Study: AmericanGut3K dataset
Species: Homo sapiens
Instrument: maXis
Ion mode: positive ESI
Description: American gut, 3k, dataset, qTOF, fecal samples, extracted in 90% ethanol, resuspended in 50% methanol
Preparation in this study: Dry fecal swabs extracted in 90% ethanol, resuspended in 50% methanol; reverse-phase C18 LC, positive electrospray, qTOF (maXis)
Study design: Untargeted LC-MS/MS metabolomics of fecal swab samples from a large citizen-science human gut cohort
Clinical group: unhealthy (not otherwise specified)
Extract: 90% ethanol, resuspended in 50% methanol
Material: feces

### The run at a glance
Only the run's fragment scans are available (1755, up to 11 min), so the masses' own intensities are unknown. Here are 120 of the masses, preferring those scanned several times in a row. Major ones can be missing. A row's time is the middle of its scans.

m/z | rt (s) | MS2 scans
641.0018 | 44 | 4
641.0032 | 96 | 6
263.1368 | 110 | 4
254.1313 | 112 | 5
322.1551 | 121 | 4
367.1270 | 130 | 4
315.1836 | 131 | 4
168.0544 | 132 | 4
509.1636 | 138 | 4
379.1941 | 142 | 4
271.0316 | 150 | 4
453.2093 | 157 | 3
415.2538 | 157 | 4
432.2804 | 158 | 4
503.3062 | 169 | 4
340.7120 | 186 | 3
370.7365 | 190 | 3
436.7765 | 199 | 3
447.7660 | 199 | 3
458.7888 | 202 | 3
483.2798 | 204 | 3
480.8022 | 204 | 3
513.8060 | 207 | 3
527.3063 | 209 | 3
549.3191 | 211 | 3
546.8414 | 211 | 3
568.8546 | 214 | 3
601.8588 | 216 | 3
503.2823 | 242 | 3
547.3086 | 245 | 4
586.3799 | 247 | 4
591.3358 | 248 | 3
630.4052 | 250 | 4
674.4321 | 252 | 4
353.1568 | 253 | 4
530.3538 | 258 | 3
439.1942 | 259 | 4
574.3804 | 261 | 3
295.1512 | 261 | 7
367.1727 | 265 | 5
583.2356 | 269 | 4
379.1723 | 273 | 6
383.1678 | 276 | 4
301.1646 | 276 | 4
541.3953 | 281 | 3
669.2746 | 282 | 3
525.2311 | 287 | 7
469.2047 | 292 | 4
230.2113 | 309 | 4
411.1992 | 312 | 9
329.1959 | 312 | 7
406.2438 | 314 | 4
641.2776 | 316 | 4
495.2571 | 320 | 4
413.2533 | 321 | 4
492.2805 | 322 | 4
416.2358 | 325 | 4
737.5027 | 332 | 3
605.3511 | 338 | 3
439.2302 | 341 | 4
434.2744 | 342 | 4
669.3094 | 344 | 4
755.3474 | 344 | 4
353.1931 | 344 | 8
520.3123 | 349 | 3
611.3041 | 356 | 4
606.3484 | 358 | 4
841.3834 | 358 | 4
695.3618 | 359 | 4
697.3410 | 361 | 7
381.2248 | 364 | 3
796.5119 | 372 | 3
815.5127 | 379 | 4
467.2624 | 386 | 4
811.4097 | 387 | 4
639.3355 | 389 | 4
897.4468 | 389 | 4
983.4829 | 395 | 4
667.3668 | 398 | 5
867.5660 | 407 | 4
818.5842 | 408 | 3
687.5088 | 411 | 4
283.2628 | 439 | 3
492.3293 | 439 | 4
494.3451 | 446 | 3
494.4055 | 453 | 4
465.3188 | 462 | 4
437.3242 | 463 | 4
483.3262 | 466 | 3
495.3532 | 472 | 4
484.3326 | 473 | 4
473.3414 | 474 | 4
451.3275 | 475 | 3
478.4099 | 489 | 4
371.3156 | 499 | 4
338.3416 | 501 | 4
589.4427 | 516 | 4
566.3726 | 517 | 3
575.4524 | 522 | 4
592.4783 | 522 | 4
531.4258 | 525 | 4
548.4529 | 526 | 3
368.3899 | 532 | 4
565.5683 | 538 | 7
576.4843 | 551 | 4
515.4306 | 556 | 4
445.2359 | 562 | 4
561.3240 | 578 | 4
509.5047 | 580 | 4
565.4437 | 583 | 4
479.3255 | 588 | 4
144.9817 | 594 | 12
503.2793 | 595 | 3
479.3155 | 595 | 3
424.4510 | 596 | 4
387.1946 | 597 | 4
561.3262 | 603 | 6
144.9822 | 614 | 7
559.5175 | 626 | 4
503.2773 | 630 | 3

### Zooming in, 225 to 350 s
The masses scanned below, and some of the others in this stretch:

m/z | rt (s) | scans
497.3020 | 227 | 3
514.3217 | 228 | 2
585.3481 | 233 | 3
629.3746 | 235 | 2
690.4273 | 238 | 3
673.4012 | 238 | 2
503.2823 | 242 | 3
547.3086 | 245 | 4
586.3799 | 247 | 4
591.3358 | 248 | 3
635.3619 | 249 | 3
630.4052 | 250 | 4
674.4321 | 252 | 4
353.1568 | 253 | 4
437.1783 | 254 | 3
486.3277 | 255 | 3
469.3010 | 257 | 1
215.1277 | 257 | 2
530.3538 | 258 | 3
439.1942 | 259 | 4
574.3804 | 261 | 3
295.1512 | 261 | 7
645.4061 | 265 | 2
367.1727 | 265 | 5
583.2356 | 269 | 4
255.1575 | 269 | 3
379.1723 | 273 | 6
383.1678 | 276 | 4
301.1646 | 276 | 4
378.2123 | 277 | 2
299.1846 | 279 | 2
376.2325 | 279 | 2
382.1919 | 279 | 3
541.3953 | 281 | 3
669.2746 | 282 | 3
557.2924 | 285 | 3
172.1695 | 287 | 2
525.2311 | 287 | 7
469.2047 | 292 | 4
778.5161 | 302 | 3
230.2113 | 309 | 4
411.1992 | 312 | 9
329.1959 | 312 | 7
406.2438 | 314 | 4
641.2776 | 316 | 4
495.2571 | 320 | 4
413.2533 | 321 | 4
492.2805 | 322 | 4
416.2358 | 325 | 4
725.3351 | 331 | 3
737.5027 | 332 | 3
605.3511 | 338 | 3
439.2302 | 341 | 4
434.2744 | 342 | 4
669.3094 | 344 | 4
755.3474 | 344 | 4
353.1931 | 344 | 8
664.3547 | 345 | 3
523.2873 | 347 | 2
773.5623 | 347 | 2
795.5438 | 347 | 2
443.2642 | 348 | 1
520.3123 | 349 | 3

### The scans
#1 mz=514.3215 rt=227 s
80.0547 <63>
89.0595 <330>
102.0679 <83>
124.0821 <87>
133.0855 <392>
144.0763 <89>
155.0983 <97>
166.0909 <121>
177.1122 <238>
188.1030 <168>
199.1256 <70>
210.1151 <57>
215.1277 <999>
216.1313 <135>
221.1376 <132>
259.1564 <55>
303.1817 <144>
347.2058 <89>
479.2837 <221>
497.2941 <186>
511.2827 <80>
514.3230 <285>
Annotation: Likely formula C23H44O11 ([M+NH4]+, ion C23H48NO11+). (p = 0.91).
Structure candidates for C23H44O11 [M+NH4]+, most likely first: O=C(O)CCCCCCCC(=O)OCCOCCOCCOCCOCCOCCOCCO (in silico) (0.18) | none of these (0.82)
Peaks: 89.0595 C4H9O2+ | 215.1277 C11H19O4+ | 221.1376 C10H21O5+ | 479.2837 C23H43O10+ (H2O + NH3 lost) | 497.2941 C23H45O11+ (NH3 lost) | 514.3230 C23H48NO11+ (precursor)

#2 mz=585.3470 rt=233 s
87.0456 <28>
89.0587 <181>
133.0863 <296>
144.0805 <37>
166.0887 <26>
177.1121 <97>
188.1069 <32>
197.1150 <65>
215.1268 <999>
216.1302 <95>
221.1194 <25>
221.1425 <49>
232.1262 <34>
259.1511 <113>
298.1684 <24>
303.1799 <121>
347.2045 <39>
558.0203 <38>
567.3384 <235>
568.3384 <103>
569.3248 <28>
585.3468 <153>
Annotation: Likely formula C27H52O13 ([M+H]+, ion C27H53O13+). (p = 0.93).
Structure candidates for C27H52O13 [M+H]+, most likely first: O=C(O)CCCCCCCC(=O)OCCOCCOCCOCCOCCOCCOCCOCCOCCO (in silico) (0.17) | O=C(CCCCCCCC(=O)OCCOCCOCCOCCOCCO)OCCOCCOCCOCCO (in silico) (0.04) | none of these (0.79)
Peaks: 89.0587 C4H9O2+ | 215.1268 C11H19O4+ | 303.1799 C15H27O6+ | 567.3384 C27H51O12+ (H2O lost) | 585.3468 C27H53O13+ (precursor)

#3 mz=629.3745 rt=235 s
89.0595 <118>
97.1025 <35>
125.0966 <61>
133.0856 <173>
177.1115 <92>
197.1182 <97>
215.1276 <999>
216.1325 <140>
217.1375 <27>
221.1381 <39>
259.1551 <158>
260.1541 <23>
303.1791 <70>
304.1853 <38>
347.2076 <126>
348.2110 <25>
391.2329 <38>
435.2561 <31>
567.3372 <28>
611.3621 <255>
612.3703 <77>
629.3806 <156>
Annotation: Likely formula C29H56O14 ([M+H]+, ion C29H57O14+). (p = 0.98).
Structure candidates for C29H56O14 [M+H]+, most likely first: O=C(O)CCCCCCCC(=O)OCCOCCOCCOCCOCCOCCOCCOCCOCCOCCO (in silico) (0.20) | none of these (0.80)
Peaks: 89.0595 C4H9O2+ | 125.0966 C8H13O+ | 215.1276 C11H19O4+ | 259.1551 C13H23O5+ | 303.1791 C15H27O6+ | 347.2076 C17H31O7+ | 611.3621 C29H55O13+ (H2O lost)

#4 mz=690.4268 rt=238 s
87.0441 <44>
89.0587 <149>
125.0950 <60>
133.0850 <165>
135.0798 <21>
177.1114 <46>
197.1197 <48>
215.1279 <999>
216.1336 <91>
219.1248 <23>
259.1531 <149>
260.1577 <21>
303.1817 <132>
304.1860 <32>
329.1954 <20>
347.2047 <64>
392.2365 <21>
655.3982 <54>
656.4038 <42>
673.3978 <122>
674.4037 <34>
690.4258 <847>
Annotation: Likely formula C31H60O15 ([M+NH4]+, ion C31H64NO15+). (p = 0.94).
Structure candidates for C31H60O15 [M+NH4]+, most likely first: O=C(O)CCCCCCCC(=O)OCCOCCOCCOCCOCCOCCOCCOCCOCCOCCOCCO (in silico) (0.19) | none of these (0.81)
Peaks: 87.0441 C4H7O2+ | 89.0587 C4H9O2+ | 125.0950 C8H13O+ | 215.1279 C11H19O4+ | 259.1531 C13H23O5+ | 303.1817 C18H25NO3+• | 347.2047 C17H31O7+ | 673.3978 C31H61O15+ (NH3 lost) | 690.4258 C31H64NO15+ (precursor)

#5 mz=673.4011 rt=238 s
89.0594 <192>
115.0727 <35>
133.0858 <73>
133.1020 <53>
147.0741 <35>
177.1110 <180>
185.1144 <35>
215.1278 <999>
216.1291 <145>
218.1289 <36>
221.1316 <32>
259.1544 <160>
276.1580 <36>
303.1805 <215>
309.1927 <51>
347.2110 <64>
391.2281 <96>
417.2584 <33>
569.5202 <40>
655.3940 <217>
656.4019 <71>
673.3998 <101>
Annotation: Comes out with scan 4, and together they fit one molecule, C31H60O15, as [M+NH4]+ there and [M+H]+ here. So this ion is probably C31H61O15+.
Structure candidates for C31H60O15 [M+H]+, most likely first: O=C(O)CCCCCCCC(=O)OCCOCCOCCOCCOCCOCCOCCOCCOCCOCCOCCO (in silico) (0.22) | none of these (0.78)
Peaks: 89.0594 C4H9O2+ | 215.1278 C11H19O4+ | 259.1544 C13H23O5+ | 303.1805 C15H27O6+ | 673.3998 C31H61O15+ (precursor)

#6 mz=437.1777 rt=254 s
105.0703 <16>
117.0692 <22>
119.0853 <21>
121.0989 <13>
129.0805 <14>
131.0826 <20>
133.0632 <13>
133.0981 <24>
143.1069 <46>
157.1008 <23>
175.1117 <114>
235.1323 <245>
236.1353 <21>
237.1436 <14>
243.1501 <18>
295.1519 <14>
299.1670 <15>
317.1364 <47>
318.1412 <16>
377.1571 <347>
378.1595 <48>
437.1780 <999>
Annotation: Likely formula C20H30O9 ([M+Na]+, ion C20H30NaO9+). (p = 0.96). Class: Carboxylic acids and derivatives.
Structure candidates for C20H30O9 [M+Na]+, most likely first: C=C(CCOC(C)=O)CC1CC(OC(C)=O)C(OC(C)=O)C(CCOC(C)=O)O1 (0.11) | CC(=O)OC(C)CC(CC(CC1CC2CC(CC(=O)O2)O1)OC(C)=O)OC(C)=O (in silico) (0.09) | CC(=O)OC(C)CC(CC(CC1CC(OC(C)=O)C=CO1)OC(C)=O)OC(C)=O (in silico) (0.05) | C=CC(CC(COC(C)=O)OC(C)=O)OC(C=C)CC(COC(C)=O)OC(C)=O (0.04) | none of these (0.71)
Peaks: 105.0703 C8H9+ | 117.0692 C9H9+ | 119.0853 C9H11+ | 143.1069 C8H15O2+ | 157.1008 C12H13+ | 175.1117 C12H15O+ | 235.1323 C14H19O3+ | 377.1571 C18H26NaO7+ (C2H4O2 lost) | 437.1780 C20H30NaO9+ (precursor)

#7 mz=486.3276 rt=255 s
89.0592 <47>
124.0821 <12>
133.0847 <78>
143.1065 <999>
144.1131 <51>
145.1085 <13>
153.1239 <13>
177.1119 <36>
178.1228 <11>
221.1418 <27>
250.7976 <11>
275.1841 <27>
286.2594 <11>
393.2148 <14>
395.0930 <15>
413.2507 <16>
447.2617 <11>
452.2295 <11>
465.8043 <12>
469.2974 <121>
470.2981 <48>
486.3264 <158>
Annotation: Likely formula C22H44O10 ([M+NH4]+, ion C22H48NO10+). (p = 0.99).
Structure candidates for C22H44O10 [M+NH4]+, most likely first: CCCCCC(=O)OCCOCCOCCOCCOCCOCCOCCOCCO (0.45) | none of these (0.55)
Peaks: 89.0592 C4H9O2+ | 143.1065 C8H15O2+ | 469.2974 C22H45O10+ (NH3 lost) | 486.3264 C22H48NO10+ (precursor)

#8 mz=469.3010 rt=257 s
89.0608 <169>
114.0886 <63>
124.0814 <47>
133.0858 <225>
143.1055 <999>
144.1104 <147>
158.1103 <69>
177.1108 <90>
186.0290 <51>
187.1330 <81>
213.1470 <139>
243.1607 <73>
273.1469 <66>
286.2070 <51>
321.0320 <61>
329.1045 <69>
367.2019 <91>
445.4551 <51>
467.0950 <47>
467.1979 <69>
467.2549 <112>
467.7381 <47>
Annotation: Appears at about the same time as scan 7, and the two masses fit one molecule, C22H44O10, as [M+NH4]+ there and [M+H]+ here. That would make the ion C22H45O10+.
Peaks: 143.1055 C8H15O2+ | 187.1330 C10H19O3+ | 213.1470 C12H21O3+

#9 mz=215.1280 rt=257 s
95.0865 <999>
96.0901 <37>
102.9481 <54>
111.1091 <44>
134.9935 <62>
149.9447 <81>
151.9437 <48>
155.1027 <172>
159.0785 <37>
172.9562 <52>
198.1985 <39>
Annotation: Ion formula C11H19O4+; adduct and structure open. A better scan would help confirm this.

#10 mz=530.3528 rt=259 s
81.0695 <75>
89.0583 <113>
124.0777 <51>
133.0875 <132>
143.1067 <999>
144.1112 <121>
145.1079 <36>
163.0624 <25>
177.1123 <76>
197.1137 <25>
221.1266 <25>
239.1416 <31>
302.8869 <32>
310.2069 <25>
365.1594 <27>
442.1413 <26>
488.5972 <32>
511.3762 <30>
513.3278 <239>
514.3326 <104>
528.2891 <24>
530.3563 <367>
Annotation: [M+NH4]+ of C24H48O11; best candidate, uncertain: CCCCCC(=O)OCCOCCOCCOCCOCCOCCOCCOCCOCCO. (p = 0.69). Class: Fatty Acyls.
Structure candidates for C24H48O11 [M+NH4]+, most likely first: CCCCCC(=O)OCCOCCOCCOCCOCCOCCOCCOCCOCCO (0.69) | none of these (0.31)
Peaks: 81.0695 C6H9+ | 143.1067 C8H15O2+ | 513.3278 C24H49O11+ (NH3 lost) | 530.3563 C24H52NO11+ (precursor)

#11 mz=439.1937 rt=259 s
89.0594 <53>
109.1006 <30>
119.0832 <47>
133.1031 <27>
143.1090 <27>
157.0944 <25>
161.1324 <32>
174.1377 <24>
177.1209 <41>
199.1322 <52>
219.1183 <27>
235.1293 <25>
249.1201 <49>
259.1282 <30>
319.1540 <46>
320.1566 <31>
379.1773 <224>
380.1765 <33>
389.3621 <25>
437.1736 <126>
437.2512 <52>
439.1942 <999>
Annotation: Ion formula probably C20H32NaO9+. A better scan would help confirm this.

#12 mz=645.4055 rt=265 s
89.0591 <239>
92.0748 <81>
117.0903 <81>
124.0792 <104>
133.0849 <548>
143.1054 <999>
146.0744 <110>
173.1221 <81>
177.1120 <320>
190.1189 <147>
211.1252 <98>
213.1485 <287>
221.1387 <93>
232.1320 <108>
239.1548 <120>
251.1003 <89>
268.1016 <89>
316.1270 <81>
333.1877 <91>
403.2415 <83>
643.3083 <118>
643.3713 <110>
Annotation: Ion formula C30H61O14+; adduct and structure open. (p = 0.96).
Peaks: 89.0591 C4H9O2+ | 117.0903 C6H13O2+ | 143.1054 C8H15O2+ | 213.1485 C12H21O3+ | 221.1387 C10H21O5+

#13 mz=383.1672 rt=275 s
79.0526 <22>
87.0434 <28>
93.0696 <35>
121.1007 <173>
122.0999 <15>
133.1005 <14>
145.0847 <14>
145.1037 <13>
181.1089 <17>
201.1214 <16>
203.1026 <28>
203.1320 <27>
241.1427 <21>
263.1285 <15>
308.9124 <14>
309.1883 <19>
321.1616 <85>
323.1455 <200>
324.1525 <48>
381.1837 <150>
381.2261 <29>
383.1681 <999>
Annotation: Likely formula C17H28O8 ([M+Na]+, ion C17H28NaO8+). (p = 0.95). Class: Carboxylic acids and derivatives.
Peaks: 87.0434 C4H7O2+ | 93.0696 C7H9+ | 121.1007 C9H13+ | 145.0847 C7H13O3+ | 203.1026 C11H16NaO2+ | 241.1427 C13H21O4+ | 263.1285 C15H19O4+ | 323.1455 C15H24NaO6+ (C2H4O2 lost) | 383.1681 C17H28NaO8+ (precursor)

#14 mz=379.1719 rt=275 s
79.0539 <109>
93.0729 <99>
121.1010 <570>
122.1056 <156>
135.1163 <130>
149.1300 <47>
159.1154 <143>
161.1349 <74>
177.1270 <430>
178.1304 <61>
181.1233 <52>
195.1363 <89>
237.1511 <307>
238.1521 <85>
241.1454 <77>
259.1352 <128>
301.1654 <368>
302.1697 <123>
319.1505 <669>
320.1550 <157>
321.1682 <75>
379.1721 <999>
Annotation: Likely formula C18H28O7 ([M+Na]+, ion C18H28NaO7+). (p = 0.96).
Peaks: 79.0539 C6H7+ | 121.1010 C9H13+ | 135.1163 C10H15+ | 159.1154 C12H15+ | 177.1270 C12H17O+ | 301.1654 C15H25O6+ (C3H3NaO lost) | 319.1505 C16H24NaO5+ (C2H4O2 lost) | 379.1721 C18H28NaO7+ (precursor)

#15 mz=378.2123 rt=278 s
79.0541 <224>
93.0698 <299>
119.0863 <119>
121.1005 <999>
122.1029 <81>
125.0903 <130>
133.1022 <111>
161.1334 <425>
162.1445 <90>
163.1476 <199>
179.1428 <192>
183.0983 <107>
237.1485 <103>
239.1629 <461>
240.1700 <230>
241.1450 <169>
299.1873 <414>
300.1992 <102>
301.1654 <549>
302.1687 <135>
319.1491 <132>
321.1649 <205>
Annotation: Appears at about the same time as scan 13, and the two masses fit one molecule, C17H28O8, as [M+Na]+ there and [M+NH4]+ here. That would make the ion C17H32NO8+.
Structure candidates for C17H28O8 [M+NH4]+, most likely first: [5-acetyloxy-3,3-bis(2-acetyloxyethyl)pentyl] acetate, CC(=O)OCCC(CCOC(C)=O)(CCOC(C)=O)CCOC(C)=O (0.14) | 4,6,8-triacetyloxynonan-2-yl acetate, CC(=O)OC(C)CC(CC(CC(C)OC(C)=O)OC(C)=O)OC(C)=O (0.11) | [(2R,3R,4R,5S)-3,4,5-triacetyloxynonan-2-yl] acetate, CCCCC(OC(C)=O)C(OC(C)=O)C(OC(C)=O)C(C)OC(C)=O (0.06) | CC(=O)OCC(CCCCCC(COC(C)=O)OC(C)=O)OC(C)=O (in silico) (0.03) | none of these (0.66)
Peaks: 79.0541 C6H7+ | 93.0698 C7H9+ | 119.0863 C9H11+ | 121.1005 C9H13+ | 163.1476 C12H19+ | 179.1428 C12H19O+ | 237.1485 C14H21O3+ | 239.1629 C14H23O3+ | 241.1450 C16H19NO+• | 301.1654 C15H25O6+ (C2H7NO2 lost)

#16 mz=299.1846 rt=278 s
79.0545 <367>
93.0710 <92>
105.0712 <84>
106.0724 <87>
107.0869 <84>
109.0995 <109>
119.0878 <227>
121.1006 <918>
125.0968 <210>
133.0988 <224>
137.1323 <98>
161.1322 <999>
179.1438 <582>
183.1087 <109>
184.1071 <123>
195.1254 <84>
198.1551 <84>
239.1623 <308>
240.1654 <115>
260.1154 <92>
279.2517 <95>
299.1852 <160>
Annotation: Ion formula C16H27O5+; adduct and structure open. (p = 0.98).
Structure candidates for C16H26O5 [M+H]+, most likely first: COC1OC(OC(C)=O)C23OCCC2C(C)CCC3C1C (0.29) | CC(=O)OCCCC(=O)C1(C)CC(OC(C)=O)CC1(C)C (0.10) | CC(=O)OCCCC12OC1(C)CC(OC(C)=O)CC2(C)C (0.08) | none of these (0.53)
Peaks: 79.0545 C6H7+ | 121.1006 C9H13+ | 125.0968 C8H13O+ | 137.1323 C10H17+ | 161.1322 C12H17+ | 179.1438 C12H19O+ | 239.1623 C14H23O3+ (C2H4O2 lost) | 299.1852 C16H27O5+ (precursor)

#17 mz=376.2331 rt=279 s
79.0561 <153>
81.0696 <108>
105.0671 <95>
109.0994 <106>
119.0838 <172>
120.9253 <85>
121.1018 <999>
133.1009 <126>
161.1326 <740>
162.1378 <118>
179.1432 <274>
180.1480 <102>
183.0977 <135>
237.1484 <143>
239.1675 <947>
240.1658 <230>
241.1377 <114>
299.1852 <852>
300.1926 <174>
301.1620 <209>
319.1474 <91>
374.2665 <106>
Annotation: Ion formula C18H34NO7+; adduct and structure open. (p = 0.99).
Peaks: 81.0696 C6H9+ | 121.1018 C9H13+ | 161.1326 C12H17+ | 179.1432 C12H19O+ | 239.1675 C17H21N+• | 299.1852 C16H27O5+ (C2H7NO2 lost) | 301.1620 C15H25O6+ (C3H9NO lost)

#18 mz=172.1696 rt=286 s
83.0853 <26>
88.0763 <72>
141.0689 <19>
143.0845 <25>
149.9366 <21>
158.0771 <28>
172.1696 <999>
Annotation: Likely formula C10H21NO ([M+H]+, ion C10H22NO+). (p = 0.92).
Structure candidates for C10H21NO [M+H]+, most likely first: Decanamide, CCCCCCCCCC(N)=O (0.11) | none of these (0.89)
Peaks: 83.0853 C6H11+ (C4H11NO lost) | 88.0763 C4H10NO+ (C6H12 lost) | 172.1696 C10H22NO+ (precursor)

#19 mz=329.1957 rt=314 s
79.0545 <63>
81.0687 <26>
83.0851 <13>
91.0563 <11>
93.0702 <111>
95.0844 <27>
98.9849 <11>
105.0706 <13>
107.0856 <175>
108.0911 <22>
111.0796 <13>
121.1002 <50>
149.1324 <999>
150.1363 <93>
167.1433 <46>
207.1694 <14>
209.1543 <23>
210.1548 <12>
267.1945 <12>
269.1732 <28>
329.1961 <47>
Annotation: Likely formula C17H28O6 ([M+H]+, ion C17H29O6+). (p = 0.90). Class: Carboxylic acids and derivatives.
Peaks: 79.0545 C6H7+ | 93.0702 C7H9+ | 107.0856 C8H11+ | 121.1002 C9H13+ | 149.1324 C11H17+ | 167.1433 C11H19O+ | 329.1961 C17H29O6+ (precursor)

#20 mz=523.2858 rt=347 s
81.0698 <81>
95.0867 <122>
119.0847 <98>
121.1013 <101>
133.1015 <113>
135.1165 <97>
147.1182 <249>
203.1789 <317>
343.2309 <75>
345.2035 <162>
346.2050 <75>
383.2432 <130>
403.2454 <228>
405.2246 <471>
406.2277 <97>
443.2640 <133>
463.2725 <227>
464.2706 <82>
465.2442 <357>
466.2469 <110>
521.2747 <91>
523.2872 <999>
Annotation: Likely formula C26H44O9 ([M+Na]+, ion C26H44NaO9+). (p = 0.83).
Peaks: 81.0698 C6H9+ | 119.0847 C9H11+ | 121.1013 C9H13+ | 135.1165 C10H15+ | 203.1789 C15H23+ | 345.2035 C19H30NaO4+ | 383.2432 C21H35O6+ | 443.2640 C23H39O8+ (C3H5NaO lost) | 464.2706 C24H41NaO7+• | 465.2442 C23H38NaO8+ (C3H6O lost) | 523.2872 C26H44NaO9+ (precursor)

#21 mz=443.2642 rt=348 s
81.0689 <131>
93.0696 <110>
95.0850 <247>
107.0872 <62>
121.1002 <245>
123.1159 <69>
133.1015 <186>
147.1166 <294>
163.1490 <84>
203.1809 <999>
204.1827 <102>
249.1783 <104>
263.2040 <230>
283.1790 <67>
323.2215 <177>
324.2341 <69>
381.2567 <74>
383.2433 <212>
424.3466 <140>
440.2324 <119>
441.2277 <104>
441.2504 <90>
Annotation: Ion formula C23H39O8+; adduct and structure open. A better scan would help confirm this.

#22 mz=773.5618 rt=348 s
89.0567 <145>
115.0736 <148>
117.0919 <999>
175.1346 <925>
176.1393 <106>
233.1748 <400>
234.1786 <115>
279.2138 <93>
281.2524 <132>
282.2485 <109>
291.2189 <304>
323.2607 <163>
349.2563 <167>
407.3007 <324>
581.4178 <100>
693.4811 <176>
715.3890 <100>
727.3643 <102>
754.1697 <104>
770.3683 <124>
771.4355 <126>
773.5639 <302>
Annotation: Ion formula probably C39H81O14+. A better scan would help confirm this.

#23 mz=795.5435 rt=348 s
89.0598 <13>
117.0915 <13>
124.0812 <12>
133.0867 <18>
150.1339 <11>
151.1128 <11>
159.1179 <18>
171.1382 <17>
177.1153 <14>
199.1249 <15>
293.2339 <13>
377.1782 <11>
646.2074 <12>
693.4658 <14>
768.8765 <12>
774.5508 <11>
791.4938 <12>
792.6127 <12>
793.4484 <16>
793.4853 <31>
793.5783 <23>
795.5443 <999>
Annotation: Ion formula probably C39H80NaO14+. Another ion of the same compound would help confirm this.

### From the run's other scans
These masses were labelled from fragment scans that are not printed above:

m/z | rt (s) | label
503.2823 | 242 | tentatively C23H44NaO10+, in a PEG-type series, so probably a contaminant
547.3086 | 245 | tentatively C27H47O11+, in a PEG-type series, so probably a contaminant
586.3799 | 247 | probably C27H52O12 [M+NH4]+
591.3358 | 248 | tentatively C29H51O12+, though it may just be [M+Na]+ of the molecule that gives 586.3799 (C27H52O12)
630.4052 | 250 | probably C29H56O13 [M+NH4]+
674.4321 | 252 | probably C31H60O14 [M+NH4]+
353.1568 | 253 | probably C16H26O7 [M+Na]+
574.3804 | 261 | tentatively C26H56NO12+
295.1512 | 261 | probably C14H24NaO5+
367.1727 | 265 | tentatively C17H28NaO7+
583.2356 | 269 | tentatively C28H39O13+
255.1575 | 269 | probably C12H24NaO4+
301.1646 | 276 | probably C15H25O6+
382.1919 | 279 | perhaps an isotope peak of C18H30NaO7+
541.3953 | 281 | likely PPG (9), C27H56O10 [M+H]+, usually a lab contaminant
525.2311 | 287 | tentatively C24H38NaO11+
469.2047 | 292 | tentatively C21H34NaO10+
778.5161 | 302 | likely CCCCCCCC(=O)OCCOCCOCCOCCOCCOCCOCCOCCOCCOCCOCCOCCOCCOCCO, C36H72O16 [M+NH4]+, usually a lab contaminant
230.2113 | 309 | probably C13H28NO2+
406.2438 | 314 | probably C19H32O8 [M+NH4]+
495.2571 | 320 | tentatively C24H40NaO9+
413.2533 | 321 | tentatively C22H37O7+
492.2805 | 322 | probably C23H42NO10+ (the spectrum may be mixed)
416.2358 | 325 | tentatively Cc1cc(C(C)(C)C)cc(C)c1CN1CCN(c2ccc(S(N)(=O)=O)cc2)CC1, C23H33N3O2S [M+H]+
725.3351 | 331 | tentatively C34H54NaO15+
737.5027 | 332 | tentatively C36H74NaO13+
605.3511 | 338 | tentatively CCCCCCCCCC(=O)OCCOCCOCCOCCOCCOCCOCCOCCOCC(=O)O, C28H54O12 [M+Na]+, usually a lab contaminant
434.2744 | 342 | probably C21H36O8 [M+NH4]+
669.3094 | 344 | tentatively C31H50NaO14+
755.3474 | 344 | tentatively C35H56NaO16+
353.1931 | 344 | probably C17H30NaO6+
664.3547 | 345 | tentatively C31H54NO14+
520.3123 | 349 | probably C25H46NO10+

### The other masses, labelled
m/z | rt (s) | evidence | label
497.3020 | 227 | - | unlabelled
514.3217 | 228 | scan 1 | probably C23H44O11 [M+NH4]+
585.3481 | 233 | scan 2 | probably C27H52O13 [M+H]+, in a PEG-type series, so probably a contaminant
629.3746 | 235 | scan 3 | probably C29H56O14 [M+H]+, in a PEG-type series, so probably a contaminant
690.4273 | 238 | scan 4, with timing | probably [M+NH4]+ of the molecule that gives 673.4012 (C31H60O15), in a PEG-type series, so probably a contaminant
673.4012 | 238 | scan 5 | probably C31H60O15 [M+H]+, in a PEG-type series, so probably a contaminant
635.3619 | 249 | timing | probably [M+Na]+ of the molecule that gives 630.4052 (C29H56O13)
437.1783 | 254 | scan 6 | probably C20H30O9 [M+Na]+
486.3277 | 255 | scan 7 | probably C22H44O10 [M+NH4]+
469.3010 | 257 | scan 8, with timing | probably [M+H]+ of the molecule that gives 486.3277 (C22H44O10)
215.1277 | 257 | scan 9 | probably C11H19O4+
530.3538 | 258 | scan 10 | tentatively CCCCCC(=O)OCCOCCOCCOCCOCCOCCOCCOCCOCCO, C24H48O11 [M+NH4]+, usually a lab contaminant
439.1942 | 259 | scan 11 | tentatively C20H32NaO9+
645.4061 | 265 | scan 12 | C30H61O14+, in a PEG-type series, so probably a contaminant
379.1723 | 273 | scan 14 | probably C18H28O7 [M+Na]+
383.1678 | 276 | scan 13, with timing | probably [M+Na]+ of the molecule that gives 378.2123 (C17H28O8)
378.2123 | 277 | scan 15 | probably C17H28O8 [M+NH4]+
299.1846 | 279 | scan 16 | C16H27O5+
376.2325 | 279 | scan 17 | C18H34NO7+
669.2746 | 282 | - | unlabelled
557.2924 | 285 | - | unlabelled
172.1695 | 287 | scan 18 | probably C10H21NO [M+H]+
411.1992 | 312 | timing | probably [M+Na]+ of the molecule that gives 406.2438 (C19H32O8)
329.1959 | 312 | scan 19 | probably C17H28O6 [M+H]+
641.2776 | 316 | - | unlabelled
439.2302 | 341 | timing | probably [M+Na]+ of the molecule that gives 434.2744 (C21H36O8)
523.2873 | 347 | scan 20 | probably C26H44O9 [M+Na]+
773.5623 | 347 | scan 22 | tentatively C39H81O14+
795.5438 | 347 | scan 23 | tentatively C39H80NaO14+
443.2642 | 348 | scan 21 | probably C23H39O8+

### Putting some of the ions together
- At 238 s, 2 masses probably come from one molecule, C31H60O15, in a PEG-type series, so probably a contaminant: 673.4012 [M+H]+ and 690.4273 [M+NH4]+.
- At 250 s, 2 masses probably come from one molecule, C29H56O13: 630.4052 [M+NH4]+ and 635.3619 [M+Na]+.
- At 255 s, 2 masses probably come from one molecule, C22H44O10: 486.3277 [M+NH4]+ and 469.3010 [M+H]+.
- At 277 s, 2 masses probably come from one molecule, C17H28O8: 378.2123 [M+NH4]+ and 383.1678 [M+Na]+.
- At 314 s, 2 masses probably come from one molecule, C19H32O8: 406.2438 [M+NH4]+ and 411.1992 [M+Na]+.
- At 342 s, 2 masses probably come from one molecule, C21H36O8: 434.2744 [M+NH4]+ and 439.2302 [M+Na]+.